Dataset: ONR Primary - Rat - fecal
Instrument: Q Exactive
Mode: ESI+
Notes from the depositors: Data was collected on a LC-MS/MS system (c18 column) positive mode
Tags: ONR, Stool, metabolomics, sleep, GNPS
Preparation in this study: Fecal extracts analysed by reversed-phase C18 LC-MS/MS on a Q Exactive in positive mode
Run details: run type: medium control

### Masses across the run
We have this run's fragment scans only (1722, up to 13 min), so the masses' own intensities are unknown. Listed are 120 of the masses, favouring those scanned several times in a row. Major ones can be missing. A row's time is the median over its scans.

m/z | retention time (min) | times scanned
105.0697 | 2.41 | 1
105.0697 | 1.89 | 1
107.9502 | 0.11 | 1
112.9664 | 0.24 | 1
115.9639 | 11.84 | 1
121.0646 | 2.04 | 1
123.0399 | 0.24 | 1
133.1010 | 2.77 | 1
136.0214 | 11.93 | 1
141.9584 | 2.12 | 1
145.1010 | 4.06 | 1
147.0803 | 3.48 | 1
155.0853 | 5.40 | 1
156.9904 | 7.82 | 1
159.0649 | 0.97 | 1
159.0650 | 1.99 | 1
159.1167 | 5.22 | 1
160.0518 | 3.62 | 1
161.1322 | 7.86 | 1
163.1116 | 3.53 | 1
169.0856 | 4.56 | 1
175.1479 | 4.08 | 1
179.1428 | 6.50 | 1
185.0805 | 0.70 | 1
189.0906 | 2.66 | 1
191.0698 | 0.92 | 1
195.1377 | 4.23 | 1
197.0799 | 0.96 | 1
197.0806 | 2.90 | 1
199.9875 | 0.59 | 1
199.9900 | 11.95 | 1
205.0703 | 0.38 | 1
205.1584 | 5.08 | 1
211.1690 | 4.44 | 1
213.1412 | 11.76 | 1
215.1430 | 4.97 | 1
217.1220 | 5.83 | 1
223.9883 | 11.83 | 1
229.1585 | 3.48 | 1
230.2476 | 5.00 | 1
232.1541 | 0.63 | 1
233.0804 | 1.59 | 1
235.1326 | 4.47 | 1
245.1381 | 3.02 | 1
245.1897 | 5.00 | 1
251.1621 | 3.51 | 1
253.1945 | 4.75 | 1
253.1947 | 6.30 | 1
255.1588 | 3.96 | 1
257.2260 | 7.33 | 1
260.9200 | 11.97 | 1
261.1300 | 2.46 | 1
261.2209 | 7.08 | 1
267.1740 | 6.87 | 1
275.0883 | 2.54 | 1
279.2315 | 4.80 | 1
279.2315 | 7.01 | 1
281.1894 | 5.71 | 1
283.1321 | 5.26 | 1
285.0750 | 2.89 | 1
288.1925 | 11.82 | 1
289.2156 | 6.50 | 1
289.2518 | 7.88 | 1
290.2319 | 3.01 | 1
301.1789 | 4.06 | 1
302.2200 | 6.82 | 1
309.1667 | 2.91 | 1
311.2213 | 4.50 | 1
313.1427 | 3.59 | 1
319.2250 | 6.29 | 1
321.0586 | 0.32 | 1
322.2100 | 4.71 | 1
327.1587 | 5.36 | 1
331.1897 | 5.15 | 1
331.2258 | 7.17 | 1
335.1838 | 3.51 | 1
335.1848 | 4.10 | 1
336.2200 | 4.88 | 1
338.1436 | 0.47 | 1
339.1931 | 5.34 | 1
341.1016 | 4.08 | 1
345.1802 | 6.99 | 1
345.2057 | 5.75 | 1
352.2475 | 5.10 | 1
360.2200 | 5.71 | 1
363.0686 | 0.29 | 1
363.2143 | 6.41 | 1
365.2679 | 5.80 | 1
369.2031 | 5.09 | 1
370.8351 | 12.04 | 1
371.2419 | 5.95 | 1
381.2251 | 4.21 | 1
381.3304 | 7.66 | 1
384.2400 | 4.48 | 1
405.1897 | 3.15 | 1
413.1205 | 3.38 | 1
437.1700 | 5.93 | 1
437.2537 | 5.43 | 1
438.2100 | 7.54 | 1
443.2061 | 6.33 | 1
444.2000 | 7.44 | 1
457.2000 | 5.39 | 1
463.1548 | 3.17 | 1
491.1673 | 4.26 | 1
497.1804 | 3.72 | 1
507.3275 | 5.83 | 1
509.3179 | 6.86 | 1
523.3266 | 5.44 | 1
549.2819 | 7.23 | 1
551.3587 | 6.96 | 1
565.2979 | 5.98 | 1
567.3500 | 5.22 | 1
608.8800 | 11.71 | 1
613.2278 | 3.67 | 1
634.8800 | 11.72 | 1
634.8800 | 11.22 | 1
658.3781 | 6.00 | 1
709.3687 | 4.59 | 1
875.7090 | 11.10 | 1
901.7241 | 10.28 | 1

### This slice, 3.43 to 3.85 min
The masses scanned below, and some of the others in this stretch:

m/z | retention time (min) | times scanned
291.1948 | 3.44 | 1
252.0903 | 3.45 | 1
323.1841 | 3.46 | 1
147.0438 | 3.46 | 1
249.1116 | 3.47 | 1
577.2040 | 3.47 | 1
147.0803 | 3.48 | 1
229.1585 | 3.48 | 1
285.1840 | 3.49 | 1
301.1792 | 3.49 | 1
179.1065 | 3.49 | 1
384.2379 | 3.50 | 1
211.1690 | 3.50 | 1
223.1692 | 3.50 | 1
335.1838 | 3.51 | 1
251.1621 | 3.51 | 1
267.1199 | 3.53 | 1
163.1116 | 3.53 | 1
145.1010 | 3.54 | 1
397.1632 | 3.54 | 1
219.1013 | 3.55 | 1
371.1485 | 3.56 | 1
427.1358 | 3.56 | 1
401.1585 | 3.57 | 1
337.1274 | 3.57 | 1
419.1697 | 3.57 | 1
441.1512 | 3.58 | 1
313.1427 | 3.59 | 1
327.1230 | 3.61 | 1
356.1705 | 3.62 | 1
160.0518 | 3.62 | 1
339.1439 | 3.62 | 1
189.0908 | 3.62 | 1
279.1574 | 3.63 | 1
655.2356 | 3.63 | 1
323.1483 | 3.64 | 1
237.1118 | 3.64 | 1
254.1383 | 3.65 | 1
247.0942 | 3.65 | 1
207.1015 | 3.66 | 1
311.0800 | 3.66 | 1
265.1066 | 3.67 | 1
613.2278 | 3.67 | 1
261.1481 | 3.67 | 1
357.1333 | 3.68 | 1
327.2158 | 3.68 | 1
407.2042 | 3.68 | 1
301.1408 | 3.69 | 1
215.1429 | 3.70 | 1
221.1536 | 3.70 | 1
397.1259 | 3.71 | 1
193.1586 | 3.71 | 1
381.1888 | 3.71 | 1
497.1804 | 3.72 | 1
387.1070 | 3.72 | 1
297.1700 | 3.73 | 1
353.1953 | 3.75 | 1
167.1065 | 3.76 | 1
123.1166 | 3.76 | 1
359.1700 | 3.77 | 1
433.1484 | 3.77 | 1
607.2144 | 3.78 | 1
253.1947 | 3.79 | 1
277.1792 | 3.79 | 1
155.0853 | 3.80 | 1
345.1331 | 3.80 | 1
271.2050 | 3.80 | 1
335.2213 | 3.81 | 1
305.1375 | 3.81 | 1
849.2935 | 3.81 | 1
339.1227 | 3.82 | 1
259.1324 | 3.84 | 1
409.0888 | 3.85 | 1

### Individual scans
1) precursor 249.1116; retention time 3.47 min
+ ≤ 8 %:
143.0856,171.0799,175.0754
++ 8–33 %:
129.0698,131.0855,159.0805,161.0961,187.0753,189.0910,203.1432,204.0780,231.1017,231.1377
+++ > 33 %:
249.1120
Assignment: Ion formula C14H17O4+; adduct and structure open. Estimated probability 1.00.
Peaks: 129.0698 C10H9+ | 131.0855 C10H11+ | 143.0856 C11H11+ | 159.0805 C11H11O+ (loss of C3H6O3) | 161.0961 C11H13O+ (loss of C3H4O3) | 171.0799 C12H11O+ (loss of C2H6O3) | 175.0754 C11H11O2+ (loss of C3H6O2) | 187.0753 C12H11O2+ (loss of C2H6O2) | 189.0910 C12H13O2+ (loss of C2H4O2) | 204.0780 C12H12O3+• | 231.1017 C14H15O3+ (loss of H2O) | 249.1120 precursor

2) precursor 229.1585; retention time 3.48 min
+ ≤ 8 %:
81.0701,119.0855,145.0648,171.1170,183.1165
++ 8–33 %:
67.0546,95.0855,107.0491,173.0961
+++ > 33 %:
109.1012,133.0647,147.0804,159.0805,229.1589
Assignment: Ion formula C16H21O+; adduct and structure open. Estimated probability 1.00.
Peaks: 67.0546 C5H7+ | 81.0701 C6H9+ | 95.0855 C7H11+ | 107.0491 C7H7O+ | 109.1012 C8H13+ | 119.0855 C9H11+ | 133.0647 C9H9O+ (loss of C7H12) | 145.0648 C10H9O+ (loss of C6H12) | 147.0804 C10H11O+ (loss of C6H10) | 159.0805 C11H11O+ (loss of C5H10) | 171.1170 C13H15+ (loss of C3H6O) | 173.0961 C12H13O+ (loss of C4H8) | 183.1165 C14H15+ (loss of C2H6O) | 229.1589 precursor

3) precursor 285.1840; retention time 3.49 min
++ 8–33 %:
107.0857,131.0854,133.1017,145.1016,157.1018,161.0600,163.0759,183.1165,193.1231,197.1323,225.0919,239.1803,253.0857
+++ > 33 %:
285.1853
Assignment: Ion formula C19H25O2+; adduct and structure open. Estimated probability 1.00.
Peaks: 107.0857 C8H11+ | 131.0854 C10H11+ | 133.1017 C10H13+ | 145.1016 C11H13+ | 157.1018 C12H13+ | 161.0600 C10H9O2+ | 163.0759 C10H11O2+ | 183.1165 C14H15+ | 193.1231 C12H17O2+ (loss of C7H8) | 197.1323 C15H17+ (loss of C4H8O2) | 239.1803 C18H23+ (loss of CH2O2) | 285.1853 precursor

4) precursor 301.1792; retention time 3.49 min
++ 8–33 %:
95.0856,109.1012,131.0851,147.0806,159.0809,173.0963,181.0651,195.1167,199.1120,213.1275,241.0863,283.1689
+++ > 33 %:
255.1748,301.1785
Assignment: Ion formula C19H25O3+; adduct and structure open. Estimated probability 1.00.
Peaks: 95.0856 C7H11+ | 109.1012 C8H13+ | 131.0851 C10H11+ | 147.0806 C10H11O+ | 159.0809 C11H11O+ | 173.0963 C12H13O+ | 195.1167 C15H15+ | 199.1120 C14H15O+ | 213.1275 C15H17O+ (loss of C4H8O2) | 255.1748 C18H23O+ (loss of CH2O2) | 283.1689 C19H23O2+ (loss of H2O) | 301.1785 precursor

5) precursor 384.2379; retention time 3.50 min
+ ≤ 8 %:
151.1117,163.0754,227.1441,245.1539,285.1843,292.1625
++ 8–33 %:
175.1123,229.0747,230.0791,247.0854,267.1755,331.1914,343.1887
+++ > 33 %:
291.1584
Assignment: C20H34NO6+; most likely C20H30O6 as [M+NH4]+. No structure assigned. Estimated probability 0.70.
Peaks: 151.1117 C10H15O+ | 163.0754 C10H11O2+ | 175.1123 C12H15O+ | 230.0791 C10H14O6+• | 285.1843 C19H25O2+ | 291.1584 C17H23O4+ | 331.1914 C20H27O4+ (loss of 2 H2O + NH3)

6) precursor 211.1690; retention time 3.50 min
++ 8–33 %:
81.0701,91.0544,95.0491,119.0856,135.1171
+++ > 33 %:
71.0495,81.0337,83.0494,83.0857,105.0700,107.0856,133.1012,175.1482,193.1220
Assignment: C13H23O2+; most likely C13H22O2 as [M+H]+. No structure assigned. Estimated probability 0.88.
Possible structures for C13H22O2 [M+H]+ (probability): 0.09 CC(=O)CCC=C(C)CCC(=O)C(C)C (in silico) | 0.07 C=C1CCC(O)C(C)(C)C1CCC(C)=O | 0.04 4-(4-hydroxy-2,6,6-trimethylcyclohexen-1-yl)butan-2-one, CC(=O)CCC1=C(C)CC(O)CC1(C)C | 0.80 other
Peaks: 71.0495 C4H7O+ | 81.0337 C5H5O+ | 81.0701 C6H9+ | 83.0494 C5H7O+ | 83.0857 C6H11+ | 91.0544 C7H7+ | 95.0491 C6H7O+ | 105.0700 C8H9+ | 107.0856 C8H11+ | 133.1012 C10H13+ | 135.1171 C10H15+ (loss of C3H8O2) | 175.1482 C13H19+ (loss of 2 H2O)

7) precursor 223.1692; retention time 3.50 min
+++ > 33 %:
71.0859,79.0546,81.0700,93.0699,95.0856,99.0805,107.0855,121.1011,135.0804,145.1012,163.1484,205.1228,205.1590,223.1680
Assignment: Ion formula C14H23O2+; adduct and structure open. Estimated probability 0.99.
Peaks: 71.0859 C5H11+ | 79.0546 C6H7+ | 81.0700 C6H9+ | 93.0699 C7H9+ | 95.0856 C7H11+ | 99.0805 C6H11O+ | 107.0855 C8H11+ | 121.1011 C9H13+ | 135.0804 C9H11O+ (loss of C5H12O) | 145.1012 C11H13+ | 163.1484 C12H19+ (loss of C2H4O2) | 205.1590 C14H21O+ (loss of H2O) | 223.1680 precursor

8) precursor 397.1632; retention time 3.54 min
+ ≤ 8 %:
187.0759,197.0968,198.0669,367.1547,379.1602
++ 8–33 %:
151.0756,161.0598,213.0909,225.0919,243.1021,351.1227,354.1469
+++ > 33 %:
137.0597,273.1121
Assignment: Losses from the precursor: C2H6O to 351.1227. Tentative formulas, best first: C23H25O6+, score 0.76. If C23H25O6+: peaks explained: 367.1547 C22H23O5+, 351.1227 C21H19O5+, 273.1121 C16H17O4+, 243.1021 C15H15O3+, 225.0919 C15H13O2+, 213.0909 C14H13O2+, 197.0968 C14H13O+, 187.0759 C12H11O2+, 161.0598 C10H9O2+, 151.0756 C9H11O2+, 137.0597 C8H9O2+.

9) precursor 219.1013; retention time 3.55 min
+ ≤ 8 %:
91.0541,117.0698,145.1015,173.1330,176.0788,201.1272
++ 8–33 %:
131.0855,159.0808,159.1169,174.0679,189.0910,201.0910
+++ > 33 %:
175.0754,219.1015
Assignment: Ion formula C13H15O3+; adduct and structure open. Estimated probability 1.00.
Peaks: 91.0541 C7H7+ | 117.0698 C9H9+ | 131.0855 C10H11+ (loss of C3H4O3) | 145.1015 C11H13+ (loss of C2H2O3) | 159.0808 C11H11O+ (loss of C2H4O2) | 175.0754 C11H11O2+ (loss of C2H4O) | 189.0910 C12H13O2+ (loss of CH2O) | 201.0910 C13H13O2+ (loss of H2O) | 219.1015 precursor

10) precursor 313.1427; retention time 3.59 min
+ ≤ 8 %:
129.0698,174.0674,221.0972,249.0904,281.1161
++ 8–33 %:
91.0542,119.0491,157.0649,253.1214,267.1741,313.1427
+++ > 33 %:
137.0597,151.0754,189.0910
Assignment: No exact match. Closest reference: 1-(4-hydroxy-3-methoxyphenyl)-6-methoxy-2,3-dimethyl-3,4-dihydro-1H-naphthalene-2,7-diol, COc1cc(C2c3cc(O)c(OC)cc3CC(C)C2(C)O)ccc1O ([M+H-H2O]+ 327.1591), shifted by -14.0157 (-CH2). Ion formula C19H21O4+. Treat the relationship as a lead only.
Peaks: 91.0542 C7H7+ | 119.0491 C8H7O+ | 129.0698 C10H9+ | 137.0597 C8H9O2+ | 151.0754 C9H11O2+ | 157.0649 C11H9O+ | 189.0910 C12H13O2+ | 313.1427 precursor

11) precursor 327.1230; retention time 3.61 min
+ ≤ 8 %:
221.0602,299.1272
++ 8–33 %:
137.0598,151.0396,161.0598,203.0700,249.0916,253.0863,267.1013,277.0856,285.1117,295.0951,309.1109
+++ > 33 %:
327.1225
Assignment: Ion formula C19H19O5+; adduct and structure open. Estimated probability 1.00.
Peaks: 137.0598 C8H9O2+ | 151.0396 C8H7O3+ | 161.0598 C10H9O2+ | 203.0700 C12H11O3+ | 221.0602 C15H9O2+ | 249.0916 C17H13O2+ (loss of C2H6O3) | 253.0863 C16H13O3+ (loss of C3H6O2) | 267.1013 C17H15O3+ (loss of C2H4O2) | 277.0856 C18H13O3+ | 285.1117 C17H17O4+ (loss of C2H2O) | 299.1272 C18H19O4+ (loss of CO) | 327.1225 precursor

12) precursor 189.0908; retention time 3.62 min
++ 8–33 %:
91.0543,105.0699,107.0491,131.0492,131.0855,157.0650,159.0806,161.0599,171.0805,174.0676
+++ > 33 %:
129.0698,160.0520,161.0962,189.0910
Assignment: Ion formula C12H13O2+; adduct and structure open. Estimated probability 1.00.
Peaks: 91.0543 C7H7+ (loss of C5H6O2) | 105.0699 C8H9+ (loss of C4H4O2) | 107.0491 C7H7O+ (loss of C5H6O) | 129.0698 C10H9+ (loss of C2H4O2) | 131.0492 C9H7O+ (loss of C3H6O) | 131.0855 C10H11+ (loss of C2H2O2) | 157.0650 C11H9O+ (loss of CH4O) | 159.0806 C11H11O+ (loss of CH2O) | 160.0520 C10H8O2+• | 161.0599 C10H9O2+ (loss of C2H4) | 161.0962 C11H13O+ (loss of CO) | 171.0805 C12H11O+ (loss of H2O) | 174.0676 C11H10O2+• | 189.0910 precursor

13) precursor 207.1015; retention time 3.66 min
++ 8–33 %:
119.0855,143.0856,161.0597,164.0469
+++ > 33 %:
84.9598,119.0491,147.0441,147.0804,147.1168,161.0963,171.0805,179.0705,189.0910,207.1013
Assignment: Ion formula C12H15O3+; adduct and structure open. Estimated probability 0.99.
Peaks: 119.0491 C8H7O+ (loss of C4H8O2) | 119.0855 C9H11+ (loss of C3H4O3) | 143.0856 C11H11+ (loss of CH2O2 + H2O) | 147.0441 C9H7O2+ (loss of C3H8O) | 147.0804 C10H11O+ (loss of C2H4O2) | 161.0597 C10H9O2+ (loss of C2H6O) | 161.0963 C11H13O+ (loss of CH2O2) | 164.0469 C9H8O3+• | 171.0805 C12H11O+ (loss of 2 H2O) | 179.0705 C10H11O3+ (loss of C2H4) | 189.0910 C12H13O2+ (loss of H2O) | 207.1013 precursor

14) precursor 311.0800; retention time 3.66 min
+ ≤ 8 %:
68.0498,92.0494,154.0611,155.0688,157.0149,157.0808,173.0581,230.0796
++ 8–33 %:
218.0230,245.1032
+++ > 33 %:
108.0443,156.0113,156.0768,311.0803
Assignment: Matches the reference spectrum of Sulfadimethoxine. Formula C12H14N4O4S, ion [M+H]+, structure COc1cc(NS(=O)(=O)c2ccc(N)cc2)nc(OC)n1. Ambiguous: Sulfadoxine (COc1ncnc(NS(=O)(=O)c2ccc(N)cc2)c1OC) fits too.
Peaks: 92.0494 C6H6N+ | 108.0443 C6H6NO+ | 154.0611 C6H8N3O2+ | 156.0113 C6H6NO2S+ | 156.0768 C6H10N3O2+ | 218.0230 C6H8N3O4S+ (loss of C6H7N) | 245.1032 C12H13N4O2+ (loss of H2O2S) | 311.0803 precursor

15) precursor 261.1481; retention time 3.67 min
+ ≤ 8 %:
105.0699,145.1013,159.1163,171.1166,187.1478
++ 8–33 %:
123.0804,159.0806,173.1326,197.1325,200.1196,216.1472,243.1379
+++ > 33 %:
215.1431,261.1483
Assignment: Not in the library, but it fragments like Terrecyclic Acid (C=C1C(=O)CC2C3CCC(C(=O)O)C12CC3(C)C) offset by +12.0000 = +C. Formula C16H20O3, [M+H]+. Treat the relationship as a lead only.
Peaks: 105.0699 C8H9+ | 123.0804 C8H11O+ | 145.1013 C11H13+ | 159.0806 C11H11O+ | 159.1163 C12H15+ | 171.1166 C13H15+ (loss of C3H6O3) | 173.1326 C13H17+ (loss of C3H4O3) | 187.1478 C14H19+ (loss of C2H2O3) | 197.1325 C15H17+ (loss of CH2O2 + H2O) | 215.1431 C15H19O+ (loss of CH2O2) | 243.1379 C16H19O2+ (loss of H2O) | 261.1483 precursor

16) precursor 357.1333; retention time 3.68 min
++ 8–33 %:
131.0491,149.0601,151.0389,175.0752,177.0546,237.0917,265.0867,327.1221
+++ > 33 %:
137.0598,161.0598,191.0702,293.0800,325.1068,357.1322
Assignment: Ion formula C20H21O6+; adduct and structure open. Estimated probability 0.99.
Peaks: 131.0491 C9H7O+ | 137.0598 C8H9O2+ | 149.0601 C9H9O2+ | 151.0389 C8H7O3+ | 161.0598 C10H9O2+ | 175.0752 C11H11O2+ | 177.0546 C10H9O3+ | 191.0702 C11H11O3+ | 237.0917 C16H13O2+ | 265.0867 C17H13O3+ (loss of C3H8O3) | 293.0800 C18H13O4+ | 325.1068 C19H17O5+ (loss of CH4O) | 327.1221 C19H19O5+ (loss of CH2O) | 357.1322 precursor

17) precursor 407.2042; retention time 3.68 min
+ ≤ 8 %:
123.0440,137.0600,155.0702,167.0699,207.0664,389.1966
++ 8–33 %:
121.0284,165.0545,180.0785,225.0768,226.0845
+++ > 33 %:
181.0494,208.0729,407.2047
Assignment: Best ion formula, uncertain: C20H32NaO7+. Estimated probability 0.59.
Peaks: 121.0284 C7H5O2+ | 123.0440 C7H7O2+ | 137.0600 C8H9O2+ | 155.0702 C8H11O3+ | 165.0545 C9H9O3+ | 167.0699 C9H11O3+ | 180.0785 C10H12O3+• | 181.0494 C9H9O4+ | 208.0729 C11H12O4+• | 226.0845 C11H14O5+• | 407.2047 precursor

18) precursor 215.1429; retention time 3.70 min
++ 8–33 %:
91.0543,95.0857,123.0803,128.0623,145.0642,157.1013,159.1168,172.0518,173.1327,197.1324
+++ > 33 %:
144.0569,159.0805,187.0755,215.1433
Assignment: Ion formula C15H19O+; adduct and structure open. Estimated probability 1.00.
Peaks: 91.0543 C7H7+ | 95.0857 C7H11+ | 123.0803 C8H11O+ (loss of C7H8) | 128.0623 C10H8+• | 144.0569 C10H8O+• | 145.0642 C10H9O+ (loss of C5H10) | 157.1013 C12H13+ (loss of C3H6O) | 159.0805 C11H11O+ (loss of C4H8) | 159.1168 C12H15+ (loss of C3H4O) | 173.1327 C13H17+ (loss of C2H2O) | 197.1324 C15H17+ (loss of H2O) | 215.1433 precursor

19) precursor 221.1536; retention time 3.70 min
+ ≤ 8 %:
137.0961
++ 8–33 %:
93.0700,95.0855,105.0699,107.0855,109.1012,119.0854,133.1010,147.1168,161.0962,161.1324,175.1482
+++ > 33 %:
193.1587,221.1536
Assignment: Ion formula C14H21O2+; adduct and structure open. Estimated probability 1.00.
Peaks: 93.0700 C7H9+ | 95.0855 C7H11+ | 105.0699 C8H9+ | 107.0855 C8H11+ | 109.1012 C8H13+ | 119.0854 C9H11+ | 133.1010 C10H13+ (loss of C4H8O2) | 137.0961 C9H13O+ (loss of C5H8O) | 147.1168 C11H15+ (loss of C3H6O2) | 161.0962 C11H13O+ (loss of C3H8O) | 161.1324 C12H17+ (loss of C2H4O2) | 175.1482 C13H19+ (loss of CH2O2) | 193.1587 C13H21O+ (loss of CO) | 221.1536 precursor

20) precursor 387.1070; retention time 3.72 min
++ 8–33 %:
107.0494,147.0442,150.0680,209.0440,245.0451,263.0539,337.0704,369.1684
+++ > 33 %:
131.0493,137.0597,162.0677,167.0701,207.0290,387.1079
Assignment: [M+H]+ of C20H18O8; a weak lead is Cleomiscosin B, COc1cc(C2Oc3c(c(OC)cc4ccc(=O)oc34)OC2CO)ccc1O or something close to it. Estimated probability 0.52.
Possible structures for C20H18O8 [M+H]+ (probability): 0.36 Cleomiscosin B, COc1cc(C2Oc3c(c(OC)cc4ccc(=O)oc34)OC2CO)ccc1O | 0.23 Cleomiscosin A, COc1cc(C2Oc3c(OC)cc4ccc(=O)oc4c3OC2CO)ccc1O | 0.06 COc1ccc(C2Oc3c(OC)cc4ccc(=O)oc4c3OC2CO)cc1O | 0.35 other
Peaks: 107.0494 C7H7O+ | 131.0493 C9H7O+ | 137.0597 C8H9O2+ | 147.0442 C9H7O2+ | 150.0680 C9H10O2+• | 162.0677 C10H10O2+• | 167.0701 C9H11O3+ | 207.0290 C10H7O5+ | 209.0440 C10H9O5+ | 245.0451 C13H9O5+ | 337.0704 C19H13O6+ | 387.1079 precursor

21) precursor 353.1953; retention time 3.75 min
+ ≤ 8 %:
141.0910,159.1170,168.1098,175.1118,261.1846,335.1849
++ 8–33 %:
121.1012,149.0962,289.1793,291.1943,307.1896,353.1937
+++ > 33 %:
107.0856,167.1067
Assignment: C19H29O6+; most likely C19H28O6 as [M+H]+. No structure assigned. Estimated probability 0.86.
Peaks: 107.0856 C8H11+ | 121.1012 C9H13+ | 141.0910 C8H13O2+ | 149.0962 C10H13O+ | 167.1067 C10H15O2+ | 175.1118 C12H15O+ | 261.1846 C17H25O2+ (loss of C2H4O4) | 289.1793 C18H25O3+ (loss of CH2O2 + H2O) | 307.1896 C18H27O4+ (loss of CH2O2) | 335.1849 C19H27O5+ (loss of H2O) | 353.1937 precursor

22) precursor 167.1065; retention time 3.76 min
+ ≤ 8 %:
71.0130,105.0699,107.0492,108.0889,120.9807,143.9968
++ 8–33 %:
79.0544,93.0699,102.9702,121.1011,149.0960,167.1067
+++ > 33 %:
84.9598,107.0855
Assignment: Ion formula C10H15O2+; adduct and structure open. Estimated probability 1.00.
Peaks: 71.0130 C3H3O2+ (loss of C7H12) | 79.0544 C6H7+ (loss of C4H8O2) | 93.0699 C7H9+ (loss of C3H6O2) | 107.0492 C7H7O+ (loss of C3H8O) | 107.0855 C8H11+ (loss of C2H4O2) | 121.1011 C9H13+ (loss of CH2O2) | 149.0960 C10H13O+ (loss of H2O) | 167.1067 precursor

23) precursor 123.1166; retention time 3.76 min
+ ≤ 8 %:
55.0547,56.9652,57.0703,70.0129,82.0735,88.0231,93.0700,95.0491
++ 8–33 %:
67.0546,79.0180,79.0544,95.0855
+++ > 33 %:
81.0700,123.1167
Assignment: Ion formula C9H15+; adduct and structure open. Estimated probability 1.00.
Peaks: 57.0703 C4H9+ (loss of C5H6) | 67.0546 C5H7+ (loss of C4H8) | 79.0544 C6H7+ (loss of C3H8) | 81.0700 C6H9+ (loss of C3H6) | 95.0855 C7H11+ (loss of C2H4) | 123.1167 precursor

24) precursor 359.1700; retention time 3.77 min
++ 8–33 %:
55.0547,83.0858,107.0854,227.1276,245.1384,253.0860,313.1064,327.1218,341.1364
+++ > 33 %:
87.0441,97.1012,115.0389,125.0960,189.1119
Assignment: Best ion formula, uncertain: C17H27O8+.
Peaks: 55.0547 C4H7+ | 83.0858 C6H11+ | 87.0441 C4H7O2+ | 97.1012 C7H13+ | 107.0854 C8H11+ | 115.0389 C5H7O3+ | 125.0960 C8H13O+ | 189.1119 C9H17O4+ | 227.1276 C12H19O4+ | 245.1384 C12H21O5+

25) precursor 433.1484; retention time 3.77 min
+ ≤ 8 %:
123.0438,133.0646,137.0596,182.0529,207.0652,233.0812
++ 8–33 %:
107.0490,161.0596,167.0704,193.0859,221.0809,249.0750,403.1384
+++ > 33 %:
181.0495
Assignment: C22H25O9+; most likely C22H24O9 as [M+H]+. No structure assigned. Estimated probability 0.86.
Possible structures for C22H24O9 [M+H]+ (probability): 0.18 C=C(C(=O)c1cc(OC)c(O)c(OC)c1)C(CO)C(=O)c1cc(OC)c(O)c(OC)c1 | 0.09 COc1cc(C2OC(=O)C3C(c4cc(OC)c(O)c(OC)c4)OCC23)cc(OC)c1O (in silico) | 0.73 other
Peaks: 107.0490 C7H7O+ | 137.0596 C8H9O2+ | 161.0596 C10H9O2+ | 167.0704 C9H11O3+ | 181.0495 C9H9O4+ | 193.0859 C11H13O3+ | 221.0809 C12H13O4+ | 233.0812 C13H13O4+ | 249.0750 C13H13O5+ | 403.1384 C21H23O8+ (loss of CH2O)

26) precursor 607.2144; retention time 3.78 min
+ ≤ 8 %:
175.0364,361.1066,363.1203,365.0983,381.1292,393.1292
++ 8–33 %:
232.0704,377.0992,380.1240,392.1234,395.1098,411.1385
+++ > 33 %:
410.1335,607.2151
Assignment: C31H36NaO11+; most likely C31H36O11 as [M+Na]+. No structure assigned. Estimated probability 0.96.
Possible structures for C31H36O11 [M+Na]+ (probability): 0.47 buddlenol B, COc1cc(C(O)C(CO)Oc2c(OC)cc(C3Oc4c(OC)cc(C=CCO)cc4C3CO)cc2OC)ccc1O | 0.53 other
Peaks: 232.0704 C11H13NaO4+• | 361.1066 C22H17O5+ | 363.1203 C20H20NaO5+ | 377.0992 C20H18NaO6+ | 380.1240 C20H21NaO6+• | 392.1234 C21H21NaO6+• | 395.1098 C20H20NaO7+ | 410.1335 C21H23NaO7+• | 607.2151 precursor

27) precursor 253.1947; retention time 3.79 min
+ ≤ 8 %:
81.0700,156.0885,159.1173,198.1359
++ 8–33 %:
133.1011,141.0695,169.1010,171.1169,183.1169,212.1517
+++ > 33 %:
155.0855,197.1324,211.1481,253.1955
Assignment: Ion formula C19H25+; adduct and structure open. Estimated probability 1.00.
Peaks: 81.0700 C6H9+ | 133.1011 C10H13+ | 141.0695 C11H9+ | 155.0855 C12H11+ (loss of C7H14) | 159.1173 C12H15+ (loss of C7H10) | 169.1010 C13H13+ (loss of C6H12) | 171.1169 C13H15+ (loss of C6H10) | 183.1169 C14H15+ (loss of C5H10) | 197.1324 C15H17+ (loss of C4H8) | 211.1481 C16H19+ (loss of C3H6) | 253.1955 precursor

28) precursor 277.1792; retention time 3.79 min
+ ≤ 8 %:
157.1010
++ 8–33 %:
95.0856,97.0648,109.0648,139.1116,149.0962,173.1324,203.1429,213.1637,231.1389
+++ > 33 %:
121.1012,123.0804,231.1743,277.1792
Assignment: C17H25O3+; most likely C17H24O3 as [M+H]+. No structure assigned. Estimated probability 0.97.
Possible structures for C17H24O3 [M+H]+ (probability): 0.36 13-Keto-8(14)-Podocarpen-18-oic acid, CC1(C(=O)O)CCCC2(C)C3CCC(=O)C=C3CCC12 | 0.04 CC1(C(=O)O)CCC2C(CCC3=CC(=O)CCC32C)C1 | 0.03 CC(C)=C1CC(C)(C(=O)O)C23CCCC12CC(=O)CC3 | 0.57 other
Peaks: 95.0856 C7H11+ | 97.0648 C6H9O+ | 109.0648 C7H9O+ | 121.1012 C9H13+ | 123.0804 C8H11O+ | 139.1116 C9H15O+ | 149.0962 C10H13O+ | 157.1010 C12H13+ | 173.1324 C13H17+ | 203.1429 C14H19O+ (loss of C3H6O2) | 213.1637 C16H21+ (loss of CH2O2 + H2O) | 231.1389 C15H19O2+ (loss of C2H6O) | 231.1743 C16H23O+ (loss of CH2O2) | 277.1792 precursor

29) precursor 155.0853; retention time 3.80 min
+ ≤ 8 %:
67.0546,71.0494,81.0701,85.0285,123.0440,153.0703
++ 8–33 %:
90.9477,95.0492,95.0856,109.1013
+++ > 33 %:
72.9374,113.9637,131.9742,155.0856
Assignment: Ion formula C12H11+; adduct and structure open. Possibly formed in the source. Much of the strong signal is not assigned to this ion.

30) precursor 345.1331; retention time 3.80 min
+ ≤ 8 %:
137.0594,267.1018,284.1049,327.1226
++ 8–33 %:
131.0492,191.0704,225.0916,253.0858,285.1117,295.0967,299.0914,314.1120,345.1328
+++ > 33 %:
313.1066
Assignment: Ion formula C19H21O6+; adduct and structure open. Estimated probability 0.99.
Peaks: 131.0492 C9H7O+ | 137.0594 C8H9O2+ | 191.0704 C11H11O3+ | 225.0916 C15H13O2+ | 253.0858 C16H13O3+ (loss of C3H8O3) | 267.1018 C17H15O3+ (loss of C2H6O3) | 285.1117 C17H17O4+ (loss of C2H4O2) | 295.0967 C18H15O4+ | 299.0914 C17H15O5+ (loss of C2H6O) | 313.1066 C18H17O5+ (loss of CH4O) | 327.1226 C19H19O5+ (loss of H2O) | 345.1328 precursor

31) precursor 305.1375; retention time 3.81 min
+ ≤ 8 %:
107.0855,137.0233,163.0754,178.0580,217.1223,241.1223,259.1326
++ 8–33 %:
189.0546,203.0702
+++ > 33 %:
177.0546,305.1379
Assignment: Ion formula C17H21O5+; adduct and structure open. Estimated probability 1.00.
Peaks: 137.0233 C7H5O3+ | 177.0546 C10H9O3+ | 189.0546 C11H9O3+ | 203.0702 C12H11O3+ | 217.1223 C14H17O2+ (loss of C3H4O3) | 259.1326 C16H19O3+ (loss of CH2O2) | 305.1379 precursor

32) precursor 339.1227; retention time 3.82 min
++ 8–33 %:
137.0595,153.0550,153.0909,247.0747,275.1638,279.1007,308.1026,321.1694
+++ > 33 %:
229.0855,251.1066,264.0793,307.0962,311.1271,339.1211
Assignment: Ion formula C20H19O5+; adduct and structure open. Possibly formed in the source. Estimated probability 1.00.
Peaks: 137.0595 C8H9O2+ | 153.0550 C8H9O3+ | 153.0909 C9H13O2+ | 229.0855 C14H13O3+ | 247.0747 C17H11O2+ (loss of C3H8O3) | 251.1066 C17H15O2+ (loss of C3H4O3) | 279.1007 C18H15O3+ (loss of C2H4O2) | 307.0962 C19H15O4+ (loss of CH4O) | 311.1271 C19H19O4+ (loss of CO) | 339.1211 precursor

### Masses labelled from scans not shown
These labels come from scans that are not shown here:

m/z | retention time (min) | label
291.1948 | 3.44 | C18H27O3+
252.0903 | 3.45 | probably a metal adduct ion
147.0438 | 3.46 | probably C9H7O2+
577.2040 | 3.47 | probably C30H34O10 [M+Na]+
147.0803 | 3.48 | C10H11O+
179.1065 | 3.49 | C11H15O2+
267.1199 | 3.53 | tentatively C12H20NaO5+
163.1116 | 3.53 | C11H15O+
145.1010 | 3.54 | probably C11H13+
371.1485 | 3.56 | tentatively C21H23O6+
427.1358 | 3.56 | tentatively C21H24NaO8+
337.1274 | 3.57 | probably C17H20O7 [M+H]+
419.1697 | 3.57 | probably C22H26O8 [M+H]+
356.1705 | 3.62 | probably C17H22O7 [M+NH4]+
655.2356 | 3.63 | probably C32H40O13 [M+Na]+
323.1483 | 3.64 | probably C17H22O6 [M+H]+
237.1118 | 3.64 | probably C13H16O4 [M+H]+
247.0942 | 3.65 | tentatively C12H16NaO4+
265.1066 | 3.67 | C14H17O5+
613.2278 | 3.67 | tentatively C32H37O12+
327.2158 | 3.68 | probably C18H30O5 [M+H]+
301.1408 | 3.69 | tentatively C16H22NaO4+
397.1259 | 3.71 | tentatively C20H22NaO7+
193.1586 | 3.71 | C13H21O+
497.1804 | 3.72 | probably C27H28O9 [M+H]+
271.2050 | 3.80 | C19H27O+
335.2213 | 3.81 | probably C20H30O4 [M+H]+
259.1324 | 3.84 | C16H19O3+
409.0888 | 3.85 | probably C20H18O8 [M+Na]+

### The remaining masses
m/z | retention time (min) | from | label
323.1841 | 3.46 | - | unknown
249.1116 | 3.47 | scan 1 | C14H17O4+
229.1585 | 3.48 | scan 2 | C16H21O+
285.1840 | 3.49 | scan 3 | C19H25O2+
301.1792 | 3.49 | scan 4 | C19H25O3+
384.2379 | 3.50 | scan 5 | probably C20H30O6 [M+NH4]+
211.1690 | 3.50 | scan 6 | probably C13H22O2 [M+H]+
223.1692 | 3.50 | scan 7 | C14H23O2+
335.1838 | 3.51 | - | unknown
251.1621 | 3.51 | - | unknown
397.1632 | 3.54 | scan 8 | unknown
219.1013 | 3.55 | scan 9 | C13H15O3+
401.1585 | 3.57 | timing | probably [M+H-H2O]+ of the molecule that gives 419.1697 (C22H26O8)
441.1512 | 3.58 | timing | probably [M+Na]+ of the molecule that gives 419.1697 (C22H26O8)
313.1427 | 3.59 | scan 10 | C19H21O4+
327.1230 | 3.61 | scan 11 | C19H19O5+
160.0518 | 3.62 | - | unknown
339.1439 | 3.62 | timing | probably [M+H]+ of the molecule that gives 356.1705 (C17H22O7)
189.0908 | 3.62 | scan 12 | C12H13O2+
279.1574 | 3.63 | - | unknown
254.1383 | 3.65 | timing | probably [M+NH4]+ of the molecule that gives 237.1118 (C13H16O4)
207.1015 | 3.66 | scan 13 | C12H15O3+
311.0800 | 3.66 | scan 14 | putatively Sulfadimethoxine or an isomer, C12H14N4O4S [M+H]+, often an added standard
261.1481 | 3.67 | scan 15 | probably C16H20O3 [M+H]+
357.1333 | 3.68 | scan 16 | C20H21O6+
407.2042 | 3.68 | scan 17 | tentatively C20H32NaO7+
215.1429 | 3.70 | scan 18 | C15H19O+
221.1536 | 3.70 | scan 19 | C14H21O2+
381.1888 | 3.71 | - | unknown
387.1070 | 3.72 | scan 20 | tentatively Cleomiscosin B or an isomer, C20H18O8 [M+H]+
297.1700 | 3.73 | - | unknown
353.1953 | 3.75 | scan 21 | probably C19H28O6 [M+H]+
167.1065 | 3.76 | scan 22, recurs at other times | C10H15O2+ (perhaps background, or a peak's tail)
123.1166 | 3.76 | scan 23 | C9H15+
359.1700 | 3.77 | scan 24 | tentatively C17H27O8+
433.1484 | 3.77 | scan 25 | probably C22H24O9 [M+H]+
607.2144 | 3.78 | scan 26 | probably C31H36O11 [M+Na]+
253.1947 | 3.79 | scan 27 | C19H25+
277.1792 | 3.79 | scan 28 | probably C17H24O3 [M+H]+
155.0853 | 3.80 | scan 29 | probably C12H11+ (the spectrum may be mixed)
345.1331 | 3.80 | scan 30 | C19H21O6+
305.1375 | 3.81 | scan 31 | C17H21O5+
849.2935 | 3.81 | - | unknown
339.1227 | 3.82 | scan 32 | C20H19O5+

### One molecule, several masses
- At 3.57 min, 3 masses probably come from one molecule, C22H26O8: 419.1697 [M+H]+, 441.1512 [M+Na]+ and 401.1585 [M+H-H2O]+.
- At 3.62 min, 2 masses probably come from one molecule, C17H22O7: 356.1705 [M+NH4]+ and 339.1439 [M+H]+.
- At 3.64 min, 2 masses probably come from one molecule, C13H16O4: 237.1118 [M+H]+ and 254.1383 [M+NH4]+.